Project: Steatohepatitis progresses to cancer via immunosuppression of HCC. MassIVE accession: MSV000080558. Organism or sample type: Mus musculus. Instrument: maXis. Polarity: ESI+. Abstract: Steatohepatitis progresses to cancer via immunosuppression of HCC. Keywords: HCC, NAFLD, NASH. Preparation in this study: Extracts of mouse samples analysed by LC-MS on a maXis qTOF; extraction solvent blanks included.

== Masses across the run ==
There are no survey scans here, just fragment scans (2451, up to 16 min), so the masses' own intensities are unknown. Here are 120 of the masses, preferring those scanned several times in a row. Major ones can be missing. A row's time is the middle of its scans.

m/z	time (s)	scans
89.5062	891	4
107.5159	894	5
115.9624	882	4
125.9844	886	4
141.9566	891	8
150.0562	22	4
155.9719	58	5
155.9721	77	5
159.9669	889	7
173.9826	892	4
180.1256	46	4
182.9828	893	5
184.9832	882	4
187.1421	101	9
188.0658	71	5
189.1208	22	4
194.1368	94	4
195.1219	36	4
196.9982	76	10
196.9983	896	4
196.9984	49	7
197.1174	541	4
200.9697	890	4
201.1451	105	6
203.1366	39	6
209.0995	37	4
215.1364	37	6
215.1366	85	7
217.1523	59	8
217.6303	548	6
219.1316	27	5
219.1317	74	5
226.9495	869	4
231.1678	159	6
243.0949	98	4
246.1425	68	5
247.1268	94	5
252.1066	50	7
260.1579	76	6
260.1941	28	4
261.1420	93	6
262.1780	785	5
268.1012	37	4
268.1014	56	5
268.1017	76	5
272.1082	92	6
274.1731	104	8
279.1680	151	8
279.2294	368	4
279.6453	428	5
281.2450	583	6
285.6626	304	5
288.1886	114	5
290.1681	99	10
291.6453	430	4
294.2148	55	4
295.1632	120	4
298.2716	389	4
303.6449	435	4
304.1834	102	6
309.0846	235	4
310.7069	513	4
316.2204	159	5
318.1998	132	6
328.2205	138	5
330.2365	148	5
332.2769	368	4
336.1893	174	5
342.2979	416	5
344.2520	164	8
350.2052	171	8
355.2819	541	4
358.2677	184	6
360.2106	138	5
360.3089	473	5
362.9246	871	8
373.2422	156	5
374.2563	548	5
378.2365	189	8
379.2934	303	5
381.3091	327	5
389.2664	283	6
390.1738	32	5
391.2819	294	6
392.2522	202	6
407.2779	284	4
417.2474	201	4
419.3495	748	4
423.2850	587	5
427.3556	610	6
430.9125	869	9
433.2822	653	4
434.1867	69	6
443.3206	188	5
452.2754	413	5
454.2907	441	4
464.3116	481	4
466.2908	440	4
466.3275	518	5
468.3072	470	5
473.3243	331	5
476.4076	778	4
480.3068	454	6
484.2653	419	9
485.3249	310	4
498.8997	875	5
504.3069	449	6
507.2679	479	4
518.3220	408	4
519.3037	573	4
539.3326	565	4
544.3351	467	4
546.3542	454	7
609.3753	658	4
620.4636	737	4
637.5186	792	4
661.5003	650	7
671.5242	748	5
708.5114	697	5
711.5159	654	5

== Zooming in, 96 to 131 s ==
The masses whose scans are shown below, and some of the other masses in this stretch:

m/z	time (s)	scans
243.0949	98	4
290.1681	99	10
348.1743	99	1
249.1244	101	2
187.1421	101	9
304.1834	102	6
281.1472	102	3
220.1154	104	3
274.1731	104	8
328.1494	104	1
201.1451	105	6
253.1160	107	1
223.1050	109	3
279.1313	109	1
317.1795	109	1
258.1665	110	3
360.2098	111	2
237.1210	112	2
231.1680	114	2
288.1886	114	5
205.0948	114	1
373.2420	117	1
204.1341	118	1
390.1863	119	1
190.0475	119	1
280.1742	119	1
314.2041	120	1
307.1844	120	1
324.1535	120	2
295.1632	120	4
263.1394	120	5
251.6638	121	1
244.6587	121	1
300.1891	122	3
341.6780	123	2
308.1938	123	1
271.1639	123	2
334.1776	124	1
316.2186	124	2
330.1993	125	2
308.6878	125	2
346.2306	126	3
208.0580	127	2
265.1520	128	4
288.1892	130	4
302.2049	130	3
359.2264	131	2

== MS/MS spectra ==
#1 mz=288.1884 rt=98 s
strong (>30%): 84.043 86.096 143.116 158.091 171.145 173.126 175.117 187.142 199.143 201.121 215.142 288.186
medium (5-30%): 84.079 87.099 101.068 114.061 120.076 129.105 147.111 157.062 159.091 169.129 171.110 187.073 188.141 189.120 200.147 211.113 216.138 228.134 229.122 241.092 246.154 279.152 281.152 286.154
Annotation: Best ion formula, uncertain: C13H26N3O4+. This scan alone may not settle the call. Estimated probability 0.56.
Assigned peaks:
- 84.043 = C4H6NO+
- 84.079 = C5H10N+
- 86.096 = C5H12N+
- 120.076 = C3H10N3O2+
- 143.116 = C7H15N2O+
- 147.111 = C6H15N2O2+
- 157.062 = C6H9N2O3+
- 158.091 = C6H12N3O2+
- 159.091 = C10H11N2+
- 187.073 = C7H11N2O4+
- 187.142 = C9H19N2O2+
- 199.143 = C10H19N2O2+ (loss of C3H7NO2)
- 201.121 = C9H17N2O3+ (loss of C4H9NO)
- 228.134 = C10H18N3O3+ (loss of C3H8O)

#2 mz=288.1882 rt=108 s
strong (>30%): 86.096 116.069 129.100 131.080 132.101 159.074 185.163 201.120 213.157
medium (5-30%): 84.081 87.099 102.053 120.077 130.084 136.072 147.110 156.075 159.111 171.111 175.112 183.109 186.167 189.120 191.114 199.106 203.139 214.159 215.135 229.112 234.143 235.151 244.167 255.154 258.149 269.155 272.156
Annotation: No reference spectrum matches. No confident formula. Neutral losses: C2H5NO2 to 213.157. Fragments with one fitting formula: 131.080 C5H11N2O2+, 116.069 C5H10NO2+, 86.096 C5H12N+, 84.081 C5H10N+. Often a marker: 86.096 (leucine or isoleucine immonium), 84.081 (lysine or pipecolate immonium); isomers are possible.

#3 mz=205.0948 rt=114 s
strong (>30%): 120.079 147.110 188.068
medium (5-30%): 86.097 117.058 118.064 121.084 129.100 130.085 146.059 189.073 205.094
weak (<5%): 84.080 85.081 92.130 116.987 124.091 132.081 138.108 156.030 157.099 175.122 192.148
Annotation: The ion is C11H13N2O2+. This scan alone may not settle the call.

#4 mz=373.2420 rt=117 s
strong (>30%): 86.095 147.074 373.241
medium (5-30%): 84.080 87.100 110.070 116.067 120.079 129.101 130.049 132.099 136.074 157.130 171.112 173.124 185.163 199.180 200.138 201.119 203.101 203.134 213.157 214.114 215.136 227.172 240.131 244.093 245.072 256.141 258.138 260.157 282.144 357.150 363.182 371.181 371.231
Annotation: Best ion formula, uncertain: C17H33N4O5+. The call may need more than this one scan.

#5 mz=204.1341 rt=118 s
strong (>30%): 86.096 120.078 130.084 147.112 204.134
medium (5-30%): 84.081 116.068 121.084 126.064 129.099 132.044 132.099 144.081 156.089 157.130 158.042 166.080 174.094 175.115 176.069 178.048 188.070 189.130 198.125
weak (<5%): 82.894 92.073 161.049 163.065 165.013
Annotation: Ion C8H18N3O3+, likely [M+H]+ of C8H17N3O3; structure open.

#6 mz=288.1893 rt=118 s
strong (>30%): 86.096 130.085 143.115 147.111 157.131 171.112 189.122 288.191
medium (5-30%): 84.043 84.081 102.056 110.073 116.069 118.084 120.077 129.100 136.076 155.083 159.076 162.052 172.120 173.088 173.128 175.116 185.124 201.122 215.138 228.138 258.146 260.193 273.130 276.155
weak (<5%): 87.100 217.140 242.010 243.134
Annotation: Ion C13H26N3O4+, likely [M+H]+ of C13H25N3O4; structure open. Estimated probability 0.93.
Assigned peaks:
- 84.043 = C4H6NO+
- 84.081 = C5H10N+
- 86.096 = C5H12N+
- 102.056 = C4H8NO2+
- 116.069 = C5H10NO2+
- 118.084 = C5H12NO2+
- 120.077 = C3H10N3O2+
- 130.085 = C6H12NO2+
- 136.076 = C8H10NO+
- 147.111 = C6H15N2O2+
- 155.083 = C7H11N2O2+
- 159.076 = C6H11N2O3+
- 162.052 = C4H8N3O4+
- 171.112 = C8H15N2O2+
- 173.128 = C8H17N2O2+
- 189.122 = C8H17N2O3+ (loss of C5H9NO)
- 201.122 = C9H17N2O3+ (loss of C4H9NO)
- 215.138 = C10H19N2O3+ (loss of C3H7NO)
- 243.134 = C11H19N2O4+ (loss of C2H7N)
- 258.146 = C11H20N3O4+ (loss of C2H6)
- 288.191 = C13H26N3O4+ (precursor)
Chance of each structure for C13H25N3O4 [M+H]+:
- 6% Gly-Leu-Val, CC(C)CC(NC(=O)CN)C(=O)NC(C(=O)O)C(C)C
- 4% Gly-Ile-Val, CCC(C)C(NC(=O)CN)C(=O)NC(C(=O)O)C(C)C
- 90% something else

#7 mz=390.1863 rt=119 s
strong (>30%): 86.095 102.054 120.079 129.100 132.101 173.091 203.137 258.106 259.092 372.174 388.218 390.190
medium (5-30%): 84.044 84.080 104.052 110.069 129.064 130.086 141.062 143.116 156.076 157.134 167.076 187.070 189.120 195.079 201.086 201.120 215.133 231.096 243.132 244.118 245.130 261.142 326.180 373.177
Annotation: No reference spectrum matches. No confident formula. Neutral losses: H2O to 372.174, C5H7NO3 to 261.142. Fragments with one fitting formula: 102.054 C4H8NO2+, 86.095 C5H12N+, 84.080 C5H10N+. Often a marker: 86.095 (leucine or isoleucine immonium), 84.080 (lysine or pipecolate immonium); isomers are possible.

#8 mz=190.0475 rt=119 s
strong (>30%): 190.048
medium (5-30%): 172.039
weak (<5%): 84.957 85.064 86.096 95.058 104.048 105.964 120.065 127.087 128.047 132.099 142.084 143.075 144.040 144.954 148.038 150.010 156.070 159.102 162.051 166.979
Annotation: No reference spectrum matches. No confident formula. Neutral losses: C2H2O to 148.038, C3H2O3 to 104.048.

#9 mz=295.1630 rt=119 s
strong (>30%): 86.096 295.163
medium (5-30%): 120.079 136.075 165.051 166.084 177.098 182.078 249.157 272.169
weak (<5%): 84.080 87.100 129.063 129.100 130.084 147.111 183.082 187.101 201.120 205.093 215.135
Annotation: [M+H]+ of C15H22N2O4; a weak lead is H-Leu-Tyr-OH, CC(C)CC(N)C(=O)NC(Cc1ccc(O)cc1)C(=O)O or something close to it. Estimated probability 0.65. Class: Carboxylic acids and derivatives.
Assigned peaks:
- 84.080 = C5H10N+
- 86.096 = C5H12N+
- 120.079 = C8H10N+
- 136.075 = C8H10NO+
- 147.111 = C6H15N2O2+
- 166.084 = C9H12NO2+
- 249.157 = C14H21N2O2+ (loss of CH2O2)
- 295.163 = C15H23N2O4+ (precursor)

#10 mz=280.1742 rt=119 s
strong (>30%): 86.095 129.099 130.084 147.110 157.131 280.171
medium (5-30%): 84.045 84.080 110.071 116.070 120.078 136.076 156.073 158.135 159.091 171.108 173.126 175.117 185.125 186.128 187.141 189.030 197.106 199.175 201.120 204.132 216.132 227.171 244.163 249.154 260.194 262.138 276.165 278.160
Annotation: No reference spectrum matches. No confident formula. Fragments with one fitting formula: 116.070 C5H10NO2+, 86.095 C5H12N+, 84.080 C5H10N+, 84.045 C4H6NO+. Often a marker: 86.095 (leucine or isoleucine immonium), 84.080 (lysine or pipecolate immonium); isomers are possible.

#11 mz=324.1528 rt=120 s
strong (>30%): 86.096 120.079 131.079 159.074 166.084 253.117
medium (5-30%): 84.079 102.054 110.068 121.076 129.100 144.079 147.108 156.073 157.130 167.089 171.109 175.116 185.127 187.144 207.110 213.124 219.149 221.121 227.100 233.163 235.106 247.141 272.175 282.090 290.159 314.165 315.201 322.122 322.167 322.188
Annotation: [M+H]+ of C15H21N3O5; a weak lead is Ala-Ser-Phe, CC(N)C(=O)NC(CO)C(=O)NC(Cc1ccccc1)C(=O)O or something close to it. Estimated probability 0.66. Class: Polypeptides.
Assigned peaks:
- 84.079 = C5H10N+
- 86.096 = C5H12N+
- 102.054 = C4H8NO2+
- 120.079 = C8H10N+
- 121.076 = C7H9N2+
- 129.100 = C6H13N2O+
- 144.079 = C10H10N+
- 185.127 = C9H17N2O2+
- 187.144 = C9H19N2O2+
- 213.124 = C10H17N2O3+
- 219.149 = C13H19N2O+
- 227.100 = C10H15N2O4+ (loss of C5H7NO)
- 233.163 = C14H21N2O+ (loss of CHNO4)
- 235.106 = C12H15N2O3+ (loss of C3H7NO2)
- 253.117 = C12H17N2O4+ (loss of C3H5NO)

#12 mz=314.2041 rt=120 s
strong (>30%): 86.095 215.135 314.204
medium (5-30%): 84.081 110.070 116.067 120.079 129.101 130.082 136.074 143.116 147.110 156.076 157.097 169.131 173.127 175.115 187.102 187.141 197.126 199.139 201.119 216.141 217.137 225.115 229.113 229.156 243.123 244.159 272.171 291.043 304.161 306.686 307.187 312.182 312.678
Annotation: Best ion formula, uncertain: C15H28N3O4+. This scan alone may not settle the call.

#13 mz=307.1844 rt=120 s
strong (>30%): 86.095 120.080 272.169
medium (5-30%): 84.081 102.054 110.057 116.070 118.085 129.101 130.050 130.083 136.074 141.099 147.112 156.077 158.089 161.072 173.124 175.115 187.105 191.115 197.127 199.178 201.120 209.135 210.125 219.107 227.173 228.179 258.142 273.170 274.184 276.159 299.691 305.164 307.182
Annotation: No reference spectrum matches. No confident formula. Fragments with one fitting formula: 118.085 C5H12NO2+, 116.070 C5H10NO2+, 102.054 C4H8NO2+, 86.095 C5H12N+, 84.081 C5H10N+. Often a marker: 86.095 (leucine or isoleucine immonium), 84.081 (lysine or pipecolate immonium); isomers are possible.

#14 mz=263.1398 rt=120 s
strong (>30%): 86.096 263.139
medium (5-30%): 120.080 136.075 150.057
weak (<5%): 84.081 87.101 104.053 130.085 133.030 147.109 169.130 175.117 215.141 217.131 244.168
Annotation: C11H22N2O3S, [M+H]+: H-Ile-Met-OH or an isomer (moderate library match). CCC(C)C(N)C(=O)NC(CCSC)C(=O)O Alternative with the same formula: Leu-met (CSCCC(NC(=O)C(N)CC(C)C)C(=O)O). Compound class: Organic acids and derivatives / Carboxylic acids and derivatives.
Assigned peaks:
- 84.081 = C5H10N+
- 86.096 = C5H12N+
- 104.053 = C4H10NS+
- 120.080 = C8H10N+
- 133.030 = C8H5O2+
- 150.057 = C5H12NO2S+

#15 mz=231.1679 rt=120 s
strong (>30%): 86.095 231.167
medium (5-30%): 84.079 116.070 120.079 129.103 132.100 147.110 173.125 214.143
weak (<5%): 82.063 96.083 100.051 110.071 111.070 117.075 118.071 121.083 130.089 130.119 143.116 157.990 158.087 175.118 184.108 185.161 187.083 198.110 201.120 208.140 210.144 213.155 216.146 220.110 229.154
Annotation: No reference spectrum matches. Ranked ion formulas (unconfirmed): C11H23N2O3+, score 0.73. The first would be C11H22N2O3 as [M+H]+. Under C11H23N2O3+: fragments: 214.143 C11H20NO3+, 143.116 C7H15N2O+, 129.103 C6H13N2O+, 116.070 C5H10NO2+, 86.095 C5H12N+, 84.079 C5H10N+. Neutral losses: CH2O2 to 185.161.

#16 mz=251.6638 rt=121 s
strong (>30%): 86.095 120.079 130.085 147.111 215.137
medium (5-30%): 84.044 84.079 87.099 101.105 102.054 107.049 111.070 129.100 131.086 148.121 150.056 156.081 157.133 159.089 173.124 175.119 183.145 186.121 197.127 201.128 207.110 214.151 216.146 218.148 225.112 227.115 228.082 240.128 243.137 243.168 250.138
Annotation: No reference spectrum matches. No confident formula.

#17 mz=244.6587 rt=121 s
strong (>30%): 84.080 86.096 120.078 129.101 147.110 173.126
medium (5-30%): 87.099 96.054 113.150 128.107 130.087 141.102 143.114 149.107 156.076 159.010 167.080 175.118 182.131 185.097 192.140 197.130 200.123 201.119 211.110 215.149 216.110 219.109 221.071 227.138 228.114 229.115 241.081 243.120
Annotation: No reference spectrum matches. No confident formula.

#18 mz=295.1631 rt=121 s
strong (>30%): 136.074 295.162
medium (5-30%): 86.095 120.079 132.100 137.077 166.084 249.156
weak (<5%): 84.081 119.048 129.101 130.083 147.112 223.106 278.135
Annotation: H-Tyr-Leu-OH, C15H22N2O4, [M+H]+, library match (level 2). SMILES CC(C)CC(NC(=O)C(N)Cc1ccc(O)cc1)C(=O)O Stereochemistry is not determined. Compound class: Organic acids and derivatives / Carboxylic acids and derivatives.
Assigned peaks:
- 84.081 = C5H10N+
- 86.095 = C5H12N+
- 119.048 = C8H7O+
- 129.101 = C6H13N2O+
- 132.100 = C6H14NO2+
- 136.074 = C8H10NO+
- 295.162 = C15H23N2O4+ (precursor)

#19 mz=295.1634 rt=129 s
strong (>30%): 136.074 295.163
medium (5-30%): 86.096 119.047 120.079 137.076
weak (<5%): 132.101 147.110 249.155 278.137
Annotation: H-Tyr-Leu-OH, C15H22N2O4, [M+H]+, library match (level 2). SMILES CC(C)CC(NC(=O)C(N)Cc1ccc(O)cc1)C(=O)O Ambiguous: H-Tyr-Ile-OH (CCC(C)C(NC(=O)C(N)Cc1ccc(O)cc1)C(=O)O) fits too. Class: Organic acids and derivatives / Carboxylic acids and derivatives.
Assigned peaks:
- 86.096 = C5H12N+
- 132.101 = C6H14NO2+
- 278.137 = C15H20NO4+ (loss of NH3)
- 295.163 = C15H23N2O4+ (precursor)

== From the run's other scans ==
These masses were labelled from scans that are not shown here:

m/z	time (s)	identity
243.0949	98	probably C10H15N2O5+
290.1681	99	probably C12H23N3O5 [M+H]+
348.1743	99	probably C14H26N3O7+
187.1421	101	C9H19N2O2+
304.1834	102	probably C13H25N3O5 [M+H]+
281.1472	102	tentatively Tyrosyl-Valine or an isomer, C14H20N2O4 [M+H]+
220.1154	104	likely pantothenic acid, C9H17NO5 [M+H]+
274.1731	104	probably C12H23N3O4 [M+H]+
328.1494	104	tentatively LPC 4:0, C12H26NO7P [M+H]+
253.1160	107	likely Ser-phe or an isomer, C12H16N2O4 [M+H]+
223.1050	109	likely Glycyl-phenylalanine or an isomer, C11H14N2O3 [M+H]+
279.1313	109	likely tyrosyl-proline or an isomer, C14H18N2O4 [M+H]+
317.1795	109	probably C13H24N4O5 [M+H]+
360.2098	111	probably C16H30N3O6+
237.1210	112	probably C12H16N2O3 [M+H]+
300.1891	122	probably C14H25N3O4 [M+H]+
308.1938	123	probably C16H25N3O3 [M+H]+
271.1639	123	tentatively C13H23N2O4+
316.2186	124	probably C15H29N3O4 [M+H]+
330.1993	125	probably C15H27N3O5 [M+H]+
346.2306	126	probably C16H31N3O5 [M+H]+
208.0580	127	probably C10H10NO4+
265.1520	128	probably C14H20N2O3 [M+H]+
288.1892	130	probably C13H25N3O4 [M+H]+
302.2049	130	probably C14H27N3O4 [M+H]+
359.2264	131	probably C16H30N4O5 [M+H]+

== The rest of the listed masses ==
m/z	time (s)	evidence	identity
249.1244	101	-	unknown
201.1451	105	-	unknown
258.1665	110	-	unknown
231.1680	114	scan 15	unknown
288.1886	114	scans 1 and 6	probably C13H25N3O4 [M+H]+
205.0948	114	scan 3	probably C11H13N2O2+
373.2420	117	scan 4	tentatively C17H33N4O5+
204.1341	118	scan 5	probably C8H17N3O3 [M+H]+
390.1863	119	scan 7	unknown
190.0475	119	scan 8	unknown
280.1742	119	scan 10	unknown
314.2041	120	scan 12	tentatively C15H28N3O4+
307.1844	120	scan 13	unknown
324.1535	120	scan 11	tentatively Ala-Ser-Phe or an isomer, C15H21N3O5 [M+H]+
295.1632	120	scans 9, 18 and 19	putatively H-Tyr-Leu-OH or an isomer, C15H22N2O4 [M+H]+
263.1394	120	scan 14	tentatively H-Ile-Met-OH or an isomer, C11H22N2O3S [M+H]+
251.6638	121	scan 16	unknown
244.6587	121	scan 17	unknown
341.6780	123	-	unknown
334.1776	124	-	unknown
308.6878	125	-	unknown